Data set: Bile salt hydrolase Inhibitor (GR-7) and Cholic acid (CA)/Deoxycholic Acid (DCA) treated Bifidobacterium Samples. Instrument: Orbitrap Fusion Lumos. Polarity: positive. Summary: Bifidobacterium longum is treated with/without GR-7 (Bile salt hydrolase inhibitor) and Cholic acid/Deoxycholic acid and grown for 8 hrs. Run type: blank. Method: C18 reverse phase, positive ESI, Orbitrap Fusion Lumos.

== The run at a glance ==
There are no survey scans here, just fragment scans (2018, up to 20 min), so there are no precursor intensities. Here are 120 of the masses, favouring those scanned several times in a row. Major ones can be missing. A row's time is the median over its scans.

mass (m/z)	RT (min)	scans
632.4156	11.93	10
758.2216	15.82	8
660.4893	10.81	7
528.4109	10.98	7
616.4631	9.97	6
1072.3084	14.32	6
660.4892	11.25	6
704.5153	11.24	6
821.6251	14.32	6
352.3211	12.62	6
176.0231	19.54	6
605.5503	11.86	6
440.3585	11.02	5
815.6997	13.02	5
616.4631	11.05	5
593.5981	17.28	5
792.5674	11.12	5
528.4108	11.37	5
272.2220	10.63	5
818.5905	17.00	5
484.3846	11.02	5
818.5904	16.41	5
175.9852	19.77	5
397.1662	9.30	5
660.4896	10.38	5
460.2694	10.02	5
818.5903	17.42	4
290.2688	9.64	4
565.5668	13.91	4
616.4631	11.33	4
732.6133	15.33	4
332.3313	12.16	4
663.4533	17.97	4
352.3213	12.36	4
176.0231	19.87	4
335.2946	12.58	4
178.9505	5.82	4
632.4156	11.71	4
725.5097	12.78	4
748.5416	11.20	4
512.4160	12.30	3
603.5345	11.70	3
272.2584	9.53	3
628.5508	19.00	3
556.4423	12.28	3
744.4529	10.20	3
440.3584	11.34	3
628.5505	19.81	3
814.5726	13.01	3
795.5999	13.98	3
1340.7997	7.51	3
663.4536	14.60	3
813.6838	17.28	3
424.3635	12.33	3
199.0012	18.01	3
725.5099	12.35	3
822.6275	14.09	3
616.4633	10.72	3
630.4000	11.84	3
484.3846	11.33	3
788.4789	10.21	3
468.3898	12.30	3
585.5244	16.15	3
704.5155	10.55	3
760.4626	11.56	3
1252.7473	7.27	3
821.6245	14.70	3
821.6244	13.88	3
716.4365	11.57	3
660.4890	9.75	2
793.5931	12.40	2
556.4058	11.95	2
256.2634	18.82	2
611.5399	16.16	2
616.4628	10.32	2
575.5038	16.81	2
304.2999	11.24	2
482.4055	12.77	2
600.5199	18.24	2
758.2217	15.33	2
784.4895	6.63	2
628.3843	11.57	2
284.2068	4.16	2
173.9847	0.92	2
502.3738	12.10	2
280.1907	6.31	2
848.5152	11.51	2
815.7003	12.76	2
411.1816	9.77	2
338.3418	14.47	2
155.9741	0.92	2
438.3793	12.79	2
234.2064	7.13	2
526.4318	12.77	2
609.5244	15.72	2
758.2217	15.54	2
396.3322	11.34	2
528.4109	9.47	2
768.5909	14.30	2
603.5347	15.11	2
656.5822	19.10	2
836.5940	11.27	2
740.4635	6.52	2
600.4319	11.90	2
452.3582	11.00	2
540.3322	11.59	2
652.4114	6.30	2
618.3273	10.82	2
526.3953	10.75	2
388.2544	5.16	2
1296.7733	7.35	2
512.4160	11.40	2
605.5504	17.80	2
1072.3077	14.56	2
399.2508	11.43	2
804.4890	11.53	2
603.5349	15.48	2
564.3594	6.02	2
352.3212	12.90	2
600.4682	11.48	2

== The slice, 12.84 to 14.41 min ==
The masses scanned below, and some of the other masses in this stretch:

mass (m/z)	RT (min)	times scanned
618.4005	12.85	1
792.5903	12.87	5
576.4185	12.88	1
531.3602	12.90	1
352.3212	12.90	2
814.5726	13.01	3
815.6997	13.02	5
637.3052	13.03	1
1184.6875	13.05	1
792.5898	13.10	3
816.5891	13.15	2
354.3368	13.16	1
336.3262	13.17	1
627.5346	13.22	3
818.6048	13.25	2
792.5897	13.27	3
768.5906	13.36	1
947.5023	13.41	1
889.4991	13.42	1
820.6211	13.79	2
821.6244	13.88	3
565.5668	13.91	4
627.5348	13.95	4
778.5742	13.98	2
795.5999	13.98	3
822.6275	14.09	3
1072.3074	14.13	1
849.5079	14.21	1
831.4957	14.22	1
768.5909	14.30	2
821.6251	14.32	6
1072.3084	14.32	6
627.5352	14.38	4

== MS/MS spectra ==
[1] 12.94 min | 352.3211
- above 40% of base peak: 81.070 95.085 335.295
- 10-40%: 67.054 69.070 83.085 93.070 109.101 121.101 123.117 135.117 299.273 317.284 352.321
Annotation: Ion formula C22H42NO2+; adduct and structure open.
Peaks: 67.054 = C5H7+; 69.070 = C5H9+; 81.070 = C6H9+; 83.085 = C6H11+; 93.070 = C7H9+; 95.085 = C7H11+; 109.101 = C8H13+; 121.101 = C9H13+; 123.117 = C9H15+; 135.117 = C10H15+; 299.273 = C22H35+; 317.284 = C22H37O+; 335.295 = C22H39O2+; 352.321 = C22H42NO2+ (precursor)

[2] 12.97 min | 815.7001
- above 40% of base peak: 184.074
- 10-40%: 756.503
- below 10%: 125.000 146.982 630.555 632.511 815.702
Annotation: Likely formula C47H95N2O6P ([M+H]+, ion C47H96N2O6P+). Likely class: Sphingolipids.
Peaks: 125.000 = C2H6O4P+; 184.074 = C5H15NO4P+; 815.702 = C47H96N2O6P+ (precursor)

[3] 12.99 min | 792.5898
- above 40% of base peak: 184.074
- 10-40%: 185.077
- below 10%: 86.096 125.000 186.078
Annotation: Level 3: PC O-38:6 | C46H82NO7P | [M+H]+. Only the total of carbons and double bonds is known.
Peaks: 86.096 = C5H12N+; 125.000 = C2H6O4P+; 184.074 = C5H15NO4P+

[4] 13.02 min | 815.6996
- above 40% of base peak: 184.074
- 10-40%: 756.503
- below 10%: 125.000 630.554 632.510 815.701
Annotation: Lipid: SM 42:1;O2 (C47H95N2O6P, [M+H]+). Only the total of carbons and double bonds is known.
Peaks: 125.000 = C2H6O4P+; 184.074 = C5H15NO4P+; 815.701 = C47H96N2O6P+ (precursor)

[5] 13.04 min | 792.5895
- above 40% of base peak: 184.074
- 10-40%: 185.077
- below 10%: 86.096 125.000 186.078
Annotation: Lipid: PC O-38:6 (C46H82NO7P, [M+H]+). Only the total of carbons and double bonds is known.
Peaks: 86.096 = C5H12N+; 125.000 = C2H6O4P+; 184.074 = C5H15NO4P+

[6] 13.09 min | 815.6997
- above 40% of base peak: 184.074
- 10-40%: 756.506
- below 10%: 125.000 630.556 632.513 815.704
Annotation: Fragments are those of a sphingomyelin. Mass fits SM 42:1;O2, C47H95N2O6P, as [M+H]+.
Peaks: 125.000 = C2H6O4P+; 184.074 = C5H15NO4P+; 815.704 = C47H96N2O6P+ (precursor)

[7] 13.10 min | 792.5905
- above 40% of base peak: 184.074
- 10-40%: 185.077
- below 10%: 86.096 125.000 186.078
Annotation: Level 3: PC O-38:6 | C46H82NO7P | [M+H]+. Sum composition; the individual chains are not resolved.
Peaks: 86.096 = C5H12N+; 125.000 = C2H6O4P+; 184.074 = C5H15NO4P+

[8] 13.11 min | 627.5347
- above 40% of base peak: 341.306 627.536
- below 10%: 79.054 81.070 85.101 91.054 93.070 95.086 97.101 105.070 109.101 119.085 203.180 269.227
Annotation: Tentative composition C41H71O4+.
Peaks: 79.054 = C6H7+; 81.070 = C6H9+; 85.101 = C6H13+; 91.054 = C7H7+; 93.070 = C7H9+; 95.086 = C7H11+; 97.101 = C7H13+; 105.070 = C8H9+; 109.101 = C8H13+; 119.085 = C9H11+; 203.180 = C15H23+; 269.227 = C20H29+; 341.306 = C21H41O3+; 627.536 = C41H71O4+ (precursor)

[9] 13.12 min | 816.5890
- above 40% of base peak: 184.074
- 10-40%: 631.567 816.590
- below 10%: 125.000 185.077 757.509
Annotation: ether phosphatidylcholine; PC O-40:8; C48H82NO7P; [M+H]+. Sum composition; the individual chains are not resolved.
Peaks: 125.000 = C2H6O4P+; 184.074 = C5H15NO4P+; 631.567 = C41H75O4+; 816.590 = C48H83NO7P+ (precursor)

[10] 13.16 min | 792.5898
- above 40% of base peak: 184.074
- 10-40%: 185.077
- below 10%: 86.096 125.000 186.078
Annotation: [M+H]+ of PC O-38:6, C46H82NO7P (rule-based lipid annotation).
Peaks: 86.096 = C5H12N+; 125.000 = C2H6O4P+; 184.074 = C5H15NO4P+

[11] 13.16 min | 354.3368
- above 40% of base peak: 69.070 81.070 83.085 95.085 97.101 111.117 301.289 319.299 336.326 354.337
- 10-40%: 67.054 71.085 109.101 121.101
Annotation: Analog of FA 22:1 amide; mass difference +15.9949, +O. Formula C22H43NO2, [M+H]+. Treat the relationship as a lead only.
Peaks: 67.054 = C5H7+; 69.070 = C5H9+; 71.085 = C5H11+; 81.070 = C6H9+; 83.085 = C6H11+; 95.085 = C7H11+; 97.101 = C7H13+; 109.101 = C8H13+; 111.117 = C8H15+; 121.101 = C9H13+; 319.299 = C22H39O+; 354.337 = C22H44NO2+ (precursor)

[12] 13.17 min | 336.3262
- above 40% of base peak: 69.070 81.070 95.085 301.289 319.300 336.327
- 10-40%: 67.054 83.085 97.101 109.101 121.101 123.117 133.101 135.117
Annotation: Appears at about the same time as scan 11, and together they fit one molecule, C22H43NO2, as [M+H]+ there and [M+H-H2O]+ here. That would make the ion C22H42NO+.
Peaks: 67.054 = C5H7+; 69.070 = C5H9+; 81.070 = C6H9+; 83.085 = C6H11+; 95.085 = C7H11+; 97.101 = C7H13+; 109.101 = C8H13+; 121.101 = C9H13+; 123.117 = C9H15+; 133.101 = C10H13+; 135.117 = C10H15+; 301.289 = C22H37+; 319.300 = C22H39O+; 336.327 = C22H42NO+ (precursor)

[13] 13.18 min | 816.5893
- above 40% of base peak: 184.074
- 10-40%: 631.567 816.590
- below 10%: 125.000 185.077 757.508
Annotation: Lipid: PC O-40:8 (C48H82NO7P, [M+H]+). Only the total of carbons and double bonds is known.
Peaks: 125.000 = C2H6O4P+; 184.074 = C5H15NO4P+; 631.567 = C41H75O4+; 816.590 = C48H83NO7P+ (precursor)

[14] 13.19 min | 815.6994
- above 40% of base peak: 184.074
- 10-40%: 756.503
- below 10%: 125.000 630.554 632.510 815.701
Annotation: SM 42:1;O2, C47H95N2O6P, [M+H]+; sphingomyelin by its class-specific fragments.
Peaks: 125.000 = C2H6O4P+; 184.074 = C5H15NO4P+; 815.701 = C47H96N2O6P+ (precursor)

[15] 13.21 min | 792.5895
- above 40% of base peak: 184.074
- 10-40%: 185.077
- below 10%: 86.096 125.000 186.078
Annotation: Level 3: PC O-38:6 | C46H82NO7P | [M+H]+. Only the total of carbons and double bonds is known.
Peaks: 86.096 = C5H12N+; 125.000 = C2H6O4P+; 184.074 = C5H15NO4P+

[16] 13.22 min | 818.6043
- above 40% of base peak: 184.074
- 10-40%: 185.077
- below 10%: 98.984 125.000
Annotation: Lipid: PC O-40:7 (C48H84NO7P, [M+H]+). Sum composition; the individual chains are not resolved.
Peaks: 125.000 = C2H6O4P+; 184.074 = C5H15NO4P+

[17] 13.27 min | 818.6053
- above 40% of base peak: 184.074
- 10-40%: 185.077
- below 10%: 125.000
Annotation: ether phosphatidylcholine; PC O-40:7; C48H84NO7P; [M+H]+.
Peaks: 125.000 = C2H6O4P+; 184.074 = C5H15NO4P+

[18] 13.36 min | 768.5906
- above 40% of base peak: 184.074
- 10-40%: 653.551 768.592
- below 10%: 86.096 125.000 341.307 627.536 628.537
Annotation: Level 3: PC O-36:4 | C44H82NO7P | [M+H]+.
Peaks: 86.096 = C5H12N+; 125.000 = C2H6O4P+; 184.074 = C5H15NO4P+; 653.551 = C43H73O4+; 768.592 = C44H83NO7P+ (precursor)

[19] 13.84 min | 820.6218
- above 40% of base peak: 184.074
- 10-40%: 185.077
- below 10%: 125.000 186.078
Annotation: ether phosphatidylcholine; PC O-40:6; C48H86NO7P; [M+H]+. Only the total of carbons and double bonds is known.
Peaks: 125.000 = C2H6O4P+; 184.074 = C5H15NO4P+

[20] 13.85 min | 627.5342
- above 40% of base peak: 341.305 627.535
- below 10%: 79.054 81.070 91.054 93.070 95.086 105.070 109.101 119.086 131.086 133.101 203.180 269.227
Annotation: Tentative composition C41H71O4+.
Peaks: 79.054 = C6H7+; 81.070 = C6H9+; 91.054 = C7H7+; 93.070 = C7H9+; 95.086 = C7H11+; 105.070 = C8H9+; 109.101 = C8H13+; 119.086 = C9H11+; 131.086 = C10H11+; 133.101 = C10H13+; 203.180 = C15H23+; 269.227 = C20H29+; 341.305 = C21H41O3+; 627.535 = C41H71O4+ (precursor)

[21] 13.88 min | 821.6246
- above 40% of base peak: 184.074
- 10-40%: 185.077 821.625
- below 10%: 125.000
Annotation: Probably PC O-40:6, C48H86NO7P, as [M+H]+. The selected precursor is its M+1 isotope peak.

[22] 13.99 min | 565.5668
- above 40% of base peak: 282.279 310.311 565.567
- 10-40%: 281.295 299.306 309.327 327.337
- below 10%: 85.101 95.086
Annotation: [M+H]+ of C36H72N2O2; probably N-[2-(hexadecanoylamino)ethyl]octadecanamide, CCCCCCCCCCCCCCCCCC(=O)NCCNC(=O)CCCCCCCCCCCCCCC or a near isomer.
Peaks: 281.295 = C18H37N2+; 282.279 = C18H36NO+; 299.306 = C18H39N2O+; 309.327 = C20H41N2+; 310.311 = C20H40NO+; 327.337 = C20H43N2O+; 565.567 = C36H73N2O2+ (precursor)

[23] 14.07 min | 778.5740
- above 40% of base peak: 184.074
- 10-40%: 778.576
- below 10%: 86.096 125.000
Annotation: Tentative composition C45H81NO7P+.
Peaks: 86.096 = C5H12N+; 125.000 = C2H6O4P+; 184.074 = C5H15NO4P+; 778.576 = C45H81NO7P+ (precursor)

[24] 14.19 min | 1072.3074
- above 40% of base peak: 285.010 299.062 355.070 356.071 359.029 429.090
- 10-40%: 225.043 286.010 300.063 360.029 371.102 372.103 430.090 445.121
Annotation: Reads as siloxane background ion.

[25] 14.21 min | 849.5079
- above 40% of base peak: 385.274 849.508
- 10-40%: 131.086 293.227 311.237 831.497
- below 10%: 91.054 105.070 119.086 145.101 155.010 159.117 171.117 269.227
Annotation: Neutral losses: H2O to 831.497. Small ions: 171.117 C13H15+, 159.117 C12H15+, 145.101 C11H13+, 131.086 C10H11+, 119.086 C9H11+, 105.070 C8H9+, 91.054 C7H7+.

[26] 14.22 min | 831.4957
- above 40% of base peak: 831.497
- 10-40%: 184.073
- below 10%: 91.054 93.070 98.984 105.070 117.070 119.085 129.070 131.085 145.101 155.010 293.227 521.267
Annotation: Small ions: 145.101 C11H13+, 131.085 C10H11+, 129.070 C10H9+, 119.085 C9H11+, 117.070 C9H9+, 105.070 C8H9+, 93.070 C7H9+, 91.054 C7H7+. Possible markers: 91.054 (benzyl or tropylium).

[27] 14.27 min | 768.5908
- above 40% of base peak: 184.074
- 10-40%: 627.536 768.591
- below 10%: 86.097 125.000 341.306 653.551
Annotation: ether phosphatidylcholine; PC O-36:4; C44H82NO7P; [M+H]+. Sum composition; the individual chains are not resolved.
Peaks: 86.097 = C5H12N+; 125.000 = C2H6O4P+; 184.074 = C5H15NO4P+; 627.536 = C41H71O4+; 653.551 = C43H73O4+; 768.591 = C44H83NO7P+ (precursor)

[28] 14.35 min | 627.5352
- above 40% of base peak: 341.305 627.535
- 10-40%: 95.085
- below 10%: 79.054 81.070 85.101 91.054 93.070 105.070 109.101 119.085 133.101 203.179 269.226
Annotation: Likely formula C41H72O5 ([M+H-H2O]+, ion C41H71O4+).
Peaks: 79.054 = C6H7+; 81.070 = C6H9+; 85.101 = C6H13+; 91.054 = C7H7+; 93.070 = C7H9+; 95.085 = C7H11+; 105.070 = C8H9+; 109.101 = C8H13+; 119.085 = C9H11+; 133.101 = C10H13+; 203.179 = C15H23+; 269.226 = C20H29+; 341.305 = C21H41O3+; 627.535 = C41H71O4+ (precursor)

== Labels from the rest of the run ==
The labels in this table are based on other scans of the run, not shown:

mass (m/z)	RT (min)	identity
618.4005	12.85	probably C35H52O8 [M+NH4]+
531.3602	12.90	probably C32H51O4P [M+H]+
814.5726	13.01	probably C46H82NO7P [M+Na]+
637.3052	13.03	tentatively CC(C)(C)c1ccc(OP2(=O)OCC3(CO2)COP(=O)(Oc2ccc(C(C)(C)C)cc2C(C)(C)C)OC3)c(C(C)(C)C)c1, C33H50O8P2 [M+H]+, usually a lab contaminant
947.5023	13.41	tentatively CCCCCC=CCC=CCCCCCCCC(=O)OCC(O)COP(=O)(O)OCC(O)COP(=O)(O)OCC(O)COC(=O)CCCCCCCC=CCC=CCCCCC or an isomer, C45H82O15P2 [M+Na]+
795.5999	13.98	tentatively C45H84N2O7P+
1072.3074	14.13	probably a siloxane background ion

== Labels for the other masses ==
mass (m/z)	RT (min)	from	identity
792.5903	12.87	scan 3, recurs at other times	PC O-38:6, C46H82NO7P [M+H]+ (perhaps background, or a peak's tail)
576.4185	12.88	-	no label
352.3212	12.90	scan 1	C22H42NO2+
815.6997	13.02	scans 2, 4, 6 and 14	SM 42:1;O2, C47H95N2O6P [M+H]+
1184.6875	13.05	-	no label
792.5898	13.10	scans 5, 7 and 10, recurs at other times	PC O-38:6, C46H82NO7P [M+H]+ (perhaps background, or a peak's tail)
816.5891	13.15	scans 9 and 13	PC O-40:8, C48H82NO7P [M+H]+
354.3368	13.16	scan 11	probably C22H43NO2 [M+H]+
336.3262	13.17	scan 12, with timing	probably [M+H-H2O]+ of the molecule that gives 354.3368 (C22H43NO2)
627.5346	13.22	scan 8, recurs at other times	tentatively C41H71O4+ (perhaps background, or a peak's tail)
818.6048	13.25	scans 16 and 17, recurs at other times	PC O-40:7, C48H84NO7P [M+H]+ (perhaps background, or a peak's tail)
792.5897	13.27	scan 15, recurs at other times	PC O-38:6, C46H82NO7P [M+H]+ (perhaps background, or a peak's tail)
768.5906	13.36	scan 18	PC O-36:4, C44H82NO7P [M+H]+
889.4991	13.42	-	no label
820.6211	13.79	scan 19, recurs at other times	PC O-40:6, C48H86NO7P [M+H]+ (perhaps background, or a peak's tail)
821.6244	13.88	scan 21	perhaps an isotope peak of C48H87NO7P+
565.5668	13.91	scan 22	likely N-[2-(hexadecanoylamino)ethyl]octadecanamide or an isomer, C36H72N2O2 [M+H]+, usually a lab contaminant
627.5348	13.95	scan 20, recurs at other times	tentatively C41H71O4+ (perhaps background, or a peak's tail)
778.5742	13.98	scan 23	tentatively C45H81NO7P+
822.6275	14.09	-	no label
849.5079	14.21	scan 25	no label
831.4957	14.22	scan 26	no label
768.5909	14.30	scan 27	PC O-36:4, C44H82NO7P [M+H]+
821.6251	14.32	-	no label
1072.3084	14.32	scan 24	probably a siloxane background ion
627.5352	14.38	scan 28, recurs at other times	probably C41H72O5 [M+H-H2O]+ (perhaps background, or a peak's tail)

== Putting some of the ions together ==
- At 13.16 min, 2 masses probably come from one molecule, C22H43NO2: 354.3368 [M+H]+ and 336.3262 [M+H-H2O]+.